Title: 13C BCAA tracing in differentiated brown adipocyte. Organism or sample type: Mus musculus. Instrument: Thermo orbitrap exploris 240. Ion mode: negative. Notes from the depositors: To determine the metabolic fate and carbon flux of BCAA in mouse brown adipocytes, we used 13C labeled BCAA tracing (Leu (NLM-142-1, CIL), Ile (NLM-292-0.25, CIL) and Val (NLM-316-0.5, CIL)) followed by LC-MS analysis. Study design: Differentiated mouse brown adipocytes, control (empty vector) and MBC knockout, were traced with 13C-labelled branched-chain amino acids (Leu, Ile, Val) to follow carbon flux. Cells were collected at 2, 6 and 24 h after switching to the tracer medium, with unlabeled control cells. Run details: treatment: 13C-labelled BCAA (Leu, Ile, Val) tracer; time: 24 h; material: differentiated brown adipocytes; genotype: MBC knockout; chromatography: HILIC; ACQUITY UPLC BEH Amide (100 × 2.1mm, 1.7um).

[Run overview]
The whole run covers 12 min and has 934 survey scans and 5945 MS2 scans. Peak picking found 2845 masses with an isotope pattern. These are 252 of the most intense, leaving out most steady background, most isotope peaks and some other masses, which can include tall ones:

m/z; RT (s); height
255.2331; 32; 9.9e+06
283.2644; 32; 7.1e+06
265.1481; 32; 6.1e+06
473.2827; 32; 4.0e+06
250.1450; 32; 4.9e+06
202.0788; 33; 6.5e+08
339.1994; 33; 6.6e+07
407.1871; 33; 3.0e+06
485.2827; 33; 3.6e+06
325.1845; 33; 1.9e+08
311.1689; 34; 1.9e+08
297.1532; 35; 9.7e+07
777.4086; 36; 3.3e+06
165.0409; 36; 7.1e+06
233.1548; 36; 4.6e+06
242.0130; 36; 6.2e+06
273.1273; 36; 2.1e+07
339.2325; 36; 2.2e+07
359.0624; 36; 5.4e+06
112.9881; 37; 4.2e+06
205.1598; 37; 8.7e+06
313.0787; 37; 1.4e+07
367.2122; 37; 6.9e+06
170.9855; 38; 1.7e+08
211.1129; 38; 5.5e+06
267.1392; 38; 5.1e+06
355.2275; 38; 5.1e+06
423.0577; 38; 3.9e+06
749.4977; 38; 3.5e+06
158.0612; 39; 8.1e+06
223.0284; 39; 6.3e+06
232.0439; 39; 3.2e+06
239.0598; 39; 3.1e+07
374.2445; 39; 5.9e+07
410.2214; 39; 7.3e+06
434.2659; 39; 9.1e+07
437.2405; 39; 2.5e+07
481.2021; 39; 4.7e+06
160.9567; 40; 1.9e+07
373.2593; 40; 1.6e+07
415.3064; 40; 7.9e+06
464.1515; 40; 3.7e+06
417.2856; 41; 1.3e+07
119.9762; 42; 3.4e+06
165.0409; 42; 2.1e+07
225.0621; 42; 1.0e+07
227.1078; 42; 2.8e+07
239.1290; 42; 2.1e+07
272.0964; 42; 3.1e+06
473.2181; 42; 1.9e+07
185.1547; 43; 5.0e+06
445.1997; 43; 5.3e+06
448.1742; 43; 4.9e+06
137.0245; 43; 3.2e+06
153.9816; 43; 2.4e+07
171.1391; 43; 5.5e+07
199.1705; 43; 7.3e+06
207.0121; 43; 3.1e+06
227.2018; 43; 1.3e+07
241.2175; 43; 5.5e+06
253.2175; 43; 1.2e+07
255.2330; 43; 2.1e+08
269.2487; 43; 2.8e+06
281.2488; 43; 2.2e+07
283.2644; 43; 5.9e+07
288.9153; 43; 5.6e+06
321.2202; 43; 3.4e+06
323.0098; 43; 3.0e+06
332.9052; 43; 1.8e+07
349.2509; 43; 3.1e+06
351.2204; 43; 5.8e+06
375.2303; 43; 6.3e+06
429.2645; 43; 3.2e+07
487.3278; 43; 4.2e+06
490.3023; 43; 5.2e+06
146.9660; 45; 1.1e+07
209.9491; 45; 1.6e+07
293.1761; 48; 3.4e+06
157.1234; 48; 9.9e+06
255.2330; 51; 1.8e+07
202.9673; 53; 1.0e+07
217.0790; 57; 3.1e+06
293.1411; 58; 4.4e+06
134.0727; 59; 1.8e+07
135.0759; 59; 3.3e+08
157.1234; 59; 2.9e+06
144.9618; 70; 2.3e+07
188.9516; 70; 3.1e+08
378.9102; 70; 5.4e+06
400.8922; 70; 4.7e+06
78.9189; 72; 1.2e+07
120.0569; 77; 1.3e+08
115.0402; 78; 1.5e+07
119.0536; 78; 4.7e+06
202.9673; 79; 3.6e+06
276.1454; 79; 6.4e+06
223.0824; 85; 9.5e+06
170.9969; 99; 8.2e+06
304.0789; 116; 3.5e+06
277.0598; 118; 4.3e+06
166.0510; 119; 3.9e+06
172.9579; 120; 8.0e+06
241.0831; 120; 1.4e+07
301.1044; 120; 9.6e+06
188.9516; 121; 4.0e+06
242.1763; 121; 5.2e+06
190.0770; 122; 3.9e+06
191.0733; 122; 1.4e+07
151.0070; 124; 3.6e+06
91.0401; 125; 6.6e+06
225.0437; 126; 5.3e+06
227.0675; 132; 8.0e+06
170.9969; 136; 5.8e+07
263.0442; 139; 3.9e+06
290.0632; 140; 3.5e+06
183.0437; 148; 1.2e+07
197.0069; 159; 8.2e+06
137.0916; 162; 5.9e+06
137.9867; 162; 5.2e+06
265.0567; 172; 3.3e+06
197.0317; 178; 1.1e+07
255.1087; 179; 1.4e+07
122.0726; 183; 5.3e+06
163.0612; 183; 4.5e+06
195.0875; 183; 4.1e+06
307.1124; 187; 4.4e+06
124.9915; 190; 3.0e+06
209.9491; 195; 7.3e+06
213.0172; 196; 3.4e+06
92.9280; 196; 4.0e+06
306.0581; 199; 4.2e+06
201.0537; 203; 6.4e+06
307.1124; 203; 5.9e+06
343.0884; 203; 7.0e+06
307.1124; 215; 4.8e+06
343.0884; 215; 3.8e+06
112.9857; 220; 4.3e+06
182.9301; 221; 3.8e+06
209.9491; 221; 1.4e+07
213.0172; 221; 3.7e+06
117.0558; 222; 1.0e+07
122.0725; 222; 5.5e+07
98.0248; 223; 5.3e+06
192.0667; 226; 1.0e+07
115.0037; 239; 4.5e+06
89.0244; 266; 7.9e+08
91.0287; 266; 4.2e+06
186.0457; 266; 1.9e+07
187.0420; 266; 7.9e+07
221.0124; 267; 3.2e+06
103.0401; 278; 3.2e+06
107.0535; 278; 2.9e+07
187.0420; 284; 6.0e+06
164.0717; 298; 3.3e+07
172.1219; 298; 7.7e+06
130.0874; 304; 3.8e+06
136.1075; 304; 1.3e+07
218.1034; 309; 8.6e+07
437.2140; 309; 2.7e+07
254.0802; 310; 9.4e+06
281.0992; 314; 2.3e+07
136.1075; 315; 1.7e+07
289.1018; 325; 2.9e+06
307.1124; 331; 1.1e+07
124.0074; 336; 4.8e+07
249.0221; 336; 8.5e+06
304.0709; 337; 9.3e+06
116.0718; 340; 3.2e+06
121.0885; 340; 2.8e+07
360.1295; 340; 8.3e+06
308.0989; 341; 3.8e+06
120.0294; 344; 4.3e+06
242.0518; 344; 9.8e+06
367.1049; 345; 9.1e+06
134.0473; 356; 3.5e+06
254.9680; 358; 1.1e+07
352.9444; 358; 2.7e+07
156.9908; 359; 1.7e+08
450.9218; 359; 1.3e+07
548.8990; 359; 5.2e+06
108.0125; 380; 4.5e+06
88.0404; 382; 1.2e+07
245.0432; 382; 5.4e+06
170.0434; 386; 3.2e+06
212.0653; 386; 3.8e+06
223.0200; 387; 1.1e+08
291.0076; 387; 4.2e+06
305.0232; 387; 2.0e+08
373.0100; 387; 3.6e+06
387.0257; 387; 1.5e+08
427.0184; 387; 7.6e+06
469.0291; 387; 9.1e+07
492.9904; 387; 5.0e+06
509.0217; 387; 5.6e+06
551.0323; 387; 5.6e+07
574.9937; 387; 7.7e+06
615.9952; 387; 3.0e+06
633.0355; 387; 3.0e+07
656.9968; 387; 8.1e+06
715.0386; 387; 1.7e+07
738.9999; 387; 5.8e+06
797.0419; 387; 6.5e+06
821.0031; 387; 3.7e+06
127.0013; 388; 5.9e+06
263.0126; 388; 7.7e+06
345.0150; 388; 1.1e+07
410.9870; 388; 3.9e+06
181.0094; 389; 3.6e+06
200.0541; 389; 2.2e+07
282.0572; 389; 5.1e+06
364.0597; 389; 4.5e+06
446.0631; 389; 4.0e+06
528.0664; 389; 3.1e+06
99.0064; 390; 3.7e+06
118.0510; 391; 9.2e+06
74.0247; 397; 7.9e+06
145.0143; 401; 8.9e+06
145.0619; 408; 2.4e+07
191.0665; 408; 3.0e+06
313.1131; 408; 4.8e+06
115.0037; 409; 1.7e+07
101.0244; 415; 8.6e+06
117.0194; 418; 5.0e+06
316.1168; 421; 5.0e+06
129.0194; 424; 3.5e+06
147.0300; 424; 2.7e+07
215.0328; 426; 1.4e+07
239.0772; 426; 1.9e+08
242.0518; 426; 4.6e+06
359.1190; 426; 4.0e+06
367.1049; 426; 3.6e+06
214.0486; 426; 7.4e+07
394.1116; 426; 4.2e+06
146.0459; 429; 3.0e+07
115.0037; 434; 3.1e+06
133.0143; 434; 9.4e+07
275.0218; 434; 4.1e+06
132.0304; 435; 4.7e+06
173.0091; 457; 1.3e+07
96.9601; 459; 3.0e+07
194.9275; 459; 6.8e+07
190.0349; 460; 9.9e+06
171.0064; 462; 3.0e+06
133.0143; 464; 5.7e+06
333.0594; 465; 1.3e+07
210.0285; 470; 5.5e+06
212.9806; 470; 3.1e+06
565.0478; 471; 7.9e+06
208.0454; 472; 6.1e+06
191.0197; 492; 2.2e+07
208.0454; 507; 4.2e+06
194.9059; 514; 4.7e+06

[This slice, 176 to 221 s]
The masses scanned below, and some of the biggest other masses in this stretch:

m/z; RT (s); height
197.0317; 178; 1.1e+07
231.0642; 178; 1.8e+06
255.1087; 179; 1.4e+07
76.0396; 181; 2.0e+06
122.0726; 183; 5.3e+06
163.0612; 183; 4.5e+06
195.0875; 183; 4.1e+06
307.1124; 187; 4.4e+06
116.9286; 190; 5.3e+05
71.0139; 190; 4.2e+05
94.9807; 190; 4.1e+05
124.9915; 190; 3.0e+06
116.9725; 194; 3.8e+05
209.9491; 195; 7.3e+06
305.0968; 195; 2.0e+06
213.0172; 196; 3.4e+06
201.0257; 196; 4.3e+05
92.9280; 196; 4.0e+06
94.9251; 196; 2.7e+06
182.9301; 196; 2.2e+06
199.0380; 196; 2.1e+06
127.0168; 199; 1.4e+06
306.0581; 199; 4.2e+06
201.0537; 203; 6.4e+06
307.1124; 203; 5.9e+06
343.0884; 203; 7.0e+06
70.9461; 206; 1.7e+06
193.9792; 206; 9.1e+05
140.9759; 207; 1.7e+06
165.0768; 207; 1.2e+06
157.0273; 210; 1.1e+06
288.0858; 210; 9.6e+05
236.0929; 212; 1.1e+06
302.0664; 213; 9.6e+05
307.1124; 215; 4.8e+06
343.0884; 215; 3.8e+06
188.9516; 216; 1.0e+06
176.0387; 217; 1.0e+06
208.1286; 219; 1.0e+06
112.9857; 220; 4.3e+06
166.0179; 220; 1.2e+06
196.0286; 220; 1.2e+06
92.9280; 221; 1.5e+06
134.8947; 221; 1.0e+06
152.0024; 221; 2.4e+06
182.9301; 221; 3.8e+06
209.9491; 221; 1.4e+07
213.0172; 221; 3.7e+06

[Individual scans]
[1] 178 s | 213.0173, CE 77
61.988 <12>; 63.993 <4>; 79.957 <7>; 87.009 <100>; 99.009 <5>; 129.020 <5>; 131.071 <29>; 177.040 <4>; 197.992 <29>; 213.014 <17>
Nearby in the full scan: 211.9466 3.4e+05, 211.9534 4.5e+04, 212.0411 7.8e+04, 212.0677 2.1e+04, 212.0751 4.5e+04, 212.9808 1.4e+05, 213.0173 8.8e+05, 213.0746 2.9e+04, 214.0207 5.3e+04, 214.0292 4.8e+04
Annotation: Tentative composition C6H10ClO6-.
Assigned peaks: 87.009 C3H3O3- loss of C3H7ClO3 | 99.009 C4H3O3- | 129.020 C5H5O4- | 177.040 C6H9O6- loss of HCl

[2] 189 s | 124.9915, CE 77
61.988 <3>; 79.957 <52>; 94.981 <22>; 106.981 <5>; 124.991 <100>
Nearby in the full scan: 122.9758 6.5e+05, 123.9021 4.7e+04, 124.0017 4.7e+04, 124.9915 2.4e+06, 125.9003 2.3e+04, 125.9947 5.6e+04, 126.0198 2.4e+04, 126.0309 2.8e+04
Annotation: Likely Isethionic acid, O=S(=O)(O)CCO (C2H6O4S, [M-H]-). Likely class: Organic sulfonic acids and derivatives.
Assigned peaks: 94.981 CH3O3S- loss of CH2O | 106.981 C2H3O3S- loss of H2O | 124.991 C2H5O4S- (precursor)
Ranked candidates for C2H6O4S [M-H]-: 0.89 Isethionic acid, O=S(=O)(O)CCO | 0.11 something else

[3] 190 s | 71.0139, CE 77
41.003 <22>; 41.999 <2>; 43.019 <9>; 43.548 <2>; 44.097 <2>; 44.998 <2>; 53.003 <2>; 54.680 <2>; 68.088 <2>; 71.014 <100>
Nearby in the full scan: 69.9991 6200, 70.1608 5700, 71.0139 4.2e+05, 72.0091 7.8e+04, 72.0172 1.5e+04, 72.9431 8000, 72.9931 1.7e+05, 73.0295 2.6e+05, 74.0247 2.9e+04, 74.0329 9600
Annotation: The ion is C3H3O2-. Possibly formed in the source.
Assigned peaks: 41.003 C2HO- loss of CH2O | 43.019 C2H3O- loss of CO | 44.998 CHO2- loss of C2H2 | 53.003 C3HO- loss of H2O | 71.014 C3H3O2- (precursor)

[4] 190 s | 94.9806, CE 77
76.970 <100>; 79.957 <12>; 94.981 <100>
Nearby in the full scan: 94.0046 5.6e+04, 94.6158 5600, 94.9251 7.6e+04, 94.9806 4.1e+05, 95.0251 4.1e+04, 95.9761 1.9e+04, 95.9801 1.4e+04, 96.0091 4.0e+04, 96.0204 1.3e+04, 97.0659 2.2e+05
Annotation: Tentative composition CH3O3S-. Possibly formed in the source.
Assigned peaks: 76.970 CHO2S- loss of H2O | 94.981 CH3O3S- (precursor)

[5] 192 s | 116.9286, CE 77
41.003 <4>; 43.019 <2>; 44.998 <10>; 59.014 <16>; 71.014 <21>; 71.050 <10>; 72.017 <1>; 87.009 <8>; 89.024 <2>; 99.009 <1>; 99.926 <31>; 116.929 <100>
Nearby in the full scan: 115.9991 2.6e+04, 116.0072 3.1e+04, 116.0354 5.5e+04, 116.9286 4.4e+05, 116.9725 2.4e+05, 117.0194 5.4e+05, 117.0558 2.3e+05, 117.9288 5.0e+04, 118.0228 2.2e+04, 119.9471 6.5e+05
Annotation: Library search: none. Formula: undetermined. The spectrum may be mixed.

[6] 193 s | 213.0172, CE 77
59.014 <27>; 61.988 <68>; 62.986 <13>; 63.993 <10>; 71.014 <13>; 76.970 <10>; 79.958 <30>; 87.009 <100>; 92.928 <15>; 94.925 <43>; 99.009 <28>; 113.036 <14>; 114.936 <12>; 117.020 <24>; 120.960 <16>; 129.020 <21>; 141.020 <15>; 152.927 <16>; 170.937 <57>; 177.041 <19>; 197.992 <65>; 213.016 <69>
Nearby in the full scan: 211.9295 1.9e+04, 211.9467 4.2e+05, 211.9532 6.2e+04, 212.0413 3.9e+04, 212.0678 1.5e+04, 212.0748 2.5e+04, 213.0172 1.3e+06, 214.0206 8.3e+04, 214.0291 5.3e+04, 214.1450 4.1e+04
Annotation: Tentative composition C6H10ClO6-.

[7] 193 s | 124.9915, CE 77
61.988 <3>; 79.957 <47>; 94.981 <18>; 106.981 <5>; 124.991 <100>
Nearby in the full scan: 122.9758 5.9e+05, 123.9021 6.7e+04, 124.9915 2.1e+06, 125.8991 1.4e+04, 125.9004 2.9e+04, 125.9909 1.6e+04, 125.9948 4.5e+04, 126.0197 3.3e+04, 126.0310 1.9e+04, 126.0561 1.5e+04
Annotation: Likely Isethionic acid, O=S(=O)(O)CCO (C2H6O4S, [M-H]-). Likely class: Organic sulfonic acids and derivatives.
Assigned peaks: 94.981 CH3O3S- loss of CH2O | 106.981 C2H3O3S- loss of H2O | 124.991 C2H5O4S- (precursor)
Ranked candidates for C2H6O4S [M-H]-: 0.89 Isethionic acid, O=S(=O)(O)CCO | 0.11 something else

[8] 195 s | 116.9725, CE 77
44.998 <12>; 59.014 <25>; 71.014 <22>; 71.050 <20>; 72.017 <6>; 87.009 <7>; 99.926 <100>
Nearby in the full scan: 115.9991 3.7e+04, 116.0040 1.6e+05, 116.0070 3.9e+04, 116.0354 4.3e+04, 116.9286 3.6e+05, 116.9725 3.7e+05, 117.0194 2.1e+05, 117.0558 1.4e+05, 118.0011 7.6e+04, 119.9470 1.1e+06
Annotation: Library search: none. Formula: undetermined. The spectrum may be mixed.

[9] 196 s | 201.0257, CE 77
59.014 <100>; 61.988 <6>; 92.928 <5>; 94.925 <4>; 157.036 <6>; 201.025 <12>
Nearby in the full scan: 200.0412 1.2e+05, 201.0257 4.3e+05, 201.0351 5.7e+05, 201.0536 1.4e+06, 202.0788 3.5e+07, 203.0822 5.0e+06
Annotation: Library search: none. Tentative formulas, best first: C5H13O4S2- 0.11. The spectrum may be mixed.

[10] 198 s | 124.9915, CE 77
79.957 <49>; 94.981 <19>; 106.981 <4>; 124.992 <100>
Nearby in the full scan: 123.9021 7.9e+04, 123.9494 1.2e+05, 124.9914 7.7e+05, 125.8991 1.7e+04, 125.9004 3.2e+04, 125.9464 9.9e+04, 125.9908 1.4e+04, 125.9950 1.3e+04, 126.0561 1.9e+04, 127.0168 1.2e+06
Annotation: Likely Isethionic acid, O=S(=O)(O)CCO (C2H6O4S, [M-H]-). Likely class: Organic sulfonic acids and derivatives.
Assigned peaks: 94.981 CH3O3S- loss of CH2O | 106.981 C2H3O3S- loss of H2O | 124.992 C2H5O4S- (precursor)
Ranked candidates for C2H6O4S [M-H]-: 0.89 Isethionic acid, O=S(=O)(O)CCO | 0.11 something else

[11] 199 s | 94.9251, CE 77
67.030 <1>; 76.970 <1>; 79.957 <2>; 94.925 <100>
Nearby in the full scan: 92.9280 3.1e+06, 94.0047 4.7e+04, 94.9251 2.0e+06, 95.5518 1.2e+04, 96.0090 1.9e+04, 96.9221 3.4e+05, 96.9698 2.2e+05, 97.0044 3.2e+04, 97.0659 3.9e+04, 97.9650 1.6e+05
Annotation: Likely inorganic or metal-containing ion. A better scan would help confirm this.

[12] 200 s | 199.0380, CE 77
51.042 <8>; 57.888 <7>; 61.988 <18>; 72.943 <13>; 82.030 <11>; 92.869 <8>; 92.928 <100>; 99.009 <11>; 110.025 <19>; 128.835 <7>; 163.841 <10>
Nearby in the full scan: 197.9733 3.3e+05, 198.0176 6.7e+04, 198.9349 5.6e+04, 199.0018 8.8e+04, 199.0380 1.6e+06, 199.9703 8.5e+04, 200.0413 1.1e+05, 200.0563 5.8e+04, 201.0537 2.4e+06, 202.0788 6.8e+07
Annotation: Likely inorganic or metal-containing ion.

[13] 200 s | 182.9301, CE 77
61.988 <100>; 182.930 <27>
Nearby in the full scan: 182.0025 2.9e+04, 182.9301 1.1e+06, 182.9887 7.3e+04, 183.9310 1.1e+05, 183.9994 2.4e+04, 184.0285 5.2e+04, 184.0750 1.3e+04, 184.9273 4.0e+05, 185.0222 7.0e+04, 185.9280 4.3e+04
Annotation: Likely inorganic or metal-containing ion.

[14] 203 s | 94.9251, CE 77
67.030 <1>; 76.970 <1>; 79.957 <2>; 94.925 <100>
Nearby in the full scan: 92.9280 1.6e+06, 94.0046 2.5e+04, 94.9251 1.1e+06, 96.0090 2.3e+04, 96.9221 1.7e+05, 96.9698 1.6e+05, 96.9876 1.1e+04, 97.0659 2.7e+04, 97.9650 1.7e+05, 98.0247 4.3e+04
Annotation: Likely inorganic or metal-containing ion. A better scan would help confirm this.

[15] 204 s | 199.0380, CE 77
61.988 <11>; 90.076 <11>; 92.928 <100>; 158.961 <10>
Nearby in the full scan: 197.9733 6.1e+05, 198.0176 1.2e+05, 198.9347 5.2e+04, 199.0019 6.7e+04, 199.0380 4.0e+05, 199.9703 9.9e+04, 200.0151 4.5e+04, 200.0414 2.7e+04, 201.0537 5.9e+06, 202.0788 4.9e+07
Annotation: Likely inorganic or metal-containing ion.

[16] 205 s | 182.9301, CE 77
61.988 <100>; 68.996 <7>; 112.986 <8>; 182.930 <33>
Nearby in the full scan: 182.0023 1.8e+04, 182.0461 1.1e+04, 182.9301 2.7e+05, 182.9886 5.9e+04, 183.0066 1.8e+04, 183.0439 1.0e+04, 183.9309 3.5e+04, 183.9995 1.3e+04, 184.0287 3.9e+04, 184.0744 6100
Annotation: Likely inorganic or metal-containing ion.

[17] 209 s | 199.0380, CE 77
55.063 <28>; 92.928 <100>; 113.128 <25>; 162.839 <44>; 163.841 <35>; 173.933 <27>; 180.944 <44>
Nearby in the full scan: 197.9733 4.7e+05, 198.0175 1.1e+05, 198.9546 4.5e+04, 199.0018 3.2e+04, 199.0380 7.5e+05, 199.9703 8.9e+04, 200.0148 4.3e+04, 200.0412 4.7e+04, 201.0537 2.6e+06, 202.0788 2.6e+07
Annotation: Likely inorganic or metal-containing ion.

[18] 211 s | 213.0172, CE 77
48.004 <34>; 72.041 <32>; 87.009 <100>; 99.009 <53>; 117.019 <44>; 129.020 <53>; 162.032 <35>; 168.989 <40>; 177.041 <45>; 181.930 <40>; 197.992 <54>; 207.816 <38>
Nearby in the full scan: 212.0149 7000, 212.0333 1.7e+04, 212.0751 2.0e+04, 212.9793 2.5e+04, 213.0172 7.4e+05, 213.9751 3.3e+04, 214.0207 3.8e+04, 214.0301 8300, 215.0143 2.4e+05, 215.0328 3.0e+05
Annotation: The ion is C6H10ClO6-. A better scan would help confirm this.
Assigned peaks: 87.009 C3H3O3- loss of C3H7ClO3 | 99.009 C4H3O3- | 117.019 C4H5O4- loss of C2H5ClO2 | 129.020 C5H5O4- | 177.041 C6H9O6- loss of HCl
Ranked candidates: 0.12 2-hydroxy-2-[(1R,2R)-1,2,3-trihydroxypropyl]propanedial, O=CC(O)(C=O)C(O)C(O)CO as [M+Cl]- | 0.05 Glucosone, O=CC(=O)C(O)C(O)C(O)CO as [M+Cl]- | 0.04 2,3,4-trihydroxy-5-(hydroxymethyl)oxolane-2-carbaldehyde, O=CC1(O)OC(CO)C(O)C1O as [M+Cl]- | 0.04 4-chloro-2,3,4,5,6-pentahydroxyhexanal, O=CC(O)C(O)C(O)(Cl)C(O)CO as [M-H]- | 0.75 something else

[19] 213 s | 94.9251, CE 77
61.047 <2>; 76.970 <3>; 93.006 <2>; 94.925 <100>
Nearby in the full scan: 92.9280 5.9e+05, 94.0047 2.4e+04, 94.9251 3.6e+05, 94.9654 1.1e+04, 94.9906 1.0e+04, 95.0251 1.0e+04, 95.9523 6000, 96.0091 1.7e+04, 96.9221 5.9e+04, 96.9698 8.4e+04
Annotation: Likely inorganic or metal-containing ion. A better scan would help confirm this.

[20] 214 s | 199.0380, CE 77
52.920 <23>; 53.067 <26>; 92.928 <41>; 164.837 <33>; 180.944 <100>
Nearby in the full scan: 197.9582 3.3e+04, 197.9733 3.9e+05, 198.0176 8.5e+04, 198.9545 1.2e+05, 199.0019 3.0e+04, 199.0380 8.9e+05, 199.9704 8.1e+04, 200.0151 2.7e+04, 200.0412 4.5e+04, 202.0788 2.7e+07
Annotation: Likely inorganic or metal-containing ion.

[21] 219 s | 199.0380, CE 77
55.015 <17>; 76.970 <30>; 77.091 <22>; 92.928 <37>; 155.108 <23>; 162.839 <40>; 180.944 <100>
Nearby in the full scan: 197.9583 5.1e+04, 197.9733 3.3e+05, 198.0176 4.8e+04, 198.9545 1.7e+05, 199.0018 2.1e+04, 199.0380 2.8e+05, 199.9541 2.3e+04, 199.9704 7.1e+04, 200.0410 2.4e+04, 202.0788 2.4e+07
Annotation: Likely inorganic or metal-containing ion.

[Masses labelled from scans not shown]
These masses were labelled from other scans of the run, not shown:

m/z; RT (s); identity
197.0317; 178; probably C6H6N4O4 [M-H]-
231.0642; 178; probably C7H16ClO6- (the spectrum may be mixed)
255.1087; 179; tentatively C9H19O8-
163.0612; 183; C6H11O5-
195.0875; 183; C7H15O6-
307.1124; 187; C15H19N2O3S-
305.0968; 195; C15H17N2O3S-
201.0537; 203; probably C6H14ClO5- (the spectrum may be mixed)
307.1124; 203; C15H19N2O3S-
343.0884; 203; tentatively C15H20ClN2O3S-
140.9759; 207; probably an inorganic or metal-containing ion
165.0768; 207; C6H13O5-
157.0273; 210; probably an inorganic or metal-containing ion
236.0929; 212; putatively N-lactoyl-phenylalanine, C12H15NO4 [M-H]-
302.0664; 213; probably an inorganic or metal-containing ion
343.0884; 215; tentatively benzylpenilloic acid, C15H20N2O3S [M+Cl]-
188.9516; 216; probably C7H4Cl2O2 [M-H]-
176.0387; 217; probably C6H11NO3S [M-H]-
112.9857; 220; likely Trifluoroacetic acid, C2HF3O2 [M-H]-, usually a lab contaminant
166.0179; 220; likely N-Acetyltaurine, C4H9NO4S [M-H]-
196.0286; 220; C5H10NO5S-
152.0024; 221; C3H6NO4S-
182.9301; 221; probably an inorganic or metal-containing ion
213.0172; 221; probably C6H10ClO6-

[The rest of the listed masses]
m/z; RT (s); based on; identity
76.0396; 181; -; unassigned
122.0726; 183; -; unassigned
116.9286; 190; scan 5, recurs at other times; unassigned (perhaps background, or a peak's tail)
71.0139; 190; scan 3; C3H3O2-
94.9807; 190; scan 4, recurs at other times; tentatively CH3O3S- (perhaps background, or a peak's tail)
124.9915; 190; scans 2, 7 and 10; likely Isethionic acid, C2H6O4S [M-H]-
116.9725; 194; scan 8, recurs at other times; unassigned (perhaps background, or a peak's tail)
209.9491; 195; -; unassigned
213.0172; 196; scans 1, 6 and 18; tentatively C6H10ClO6-
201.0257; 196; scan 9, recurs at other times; unassigned (perhaps background, or a peak's tail)
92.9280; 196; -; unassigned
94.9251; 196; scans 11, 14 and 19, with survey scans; probably an isotope peak of 92.9280
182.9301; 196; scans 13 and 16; probably an inorganic or metal-containing ion
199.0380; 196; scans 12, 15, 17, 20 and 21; probably an inorganic or metal-containing ion
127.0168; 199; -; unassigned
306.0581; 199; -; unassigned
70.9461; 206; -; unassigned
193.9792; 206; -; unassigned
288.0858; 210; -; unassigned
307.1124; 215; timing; probably [M-H]- of the molecule that gives 343.0884 (tentatively benzylpenilloic acid)
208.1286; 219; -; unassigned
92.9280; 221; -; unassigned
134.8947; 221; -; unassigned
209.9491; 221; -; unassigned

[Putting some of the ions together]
- At 215 s, 2 masses probably come from one molecule, tentatively benzylpenilloic acid (C15H20N2O3S): 343.0884 [M+Cl]- and 307.1124 [M-H]-.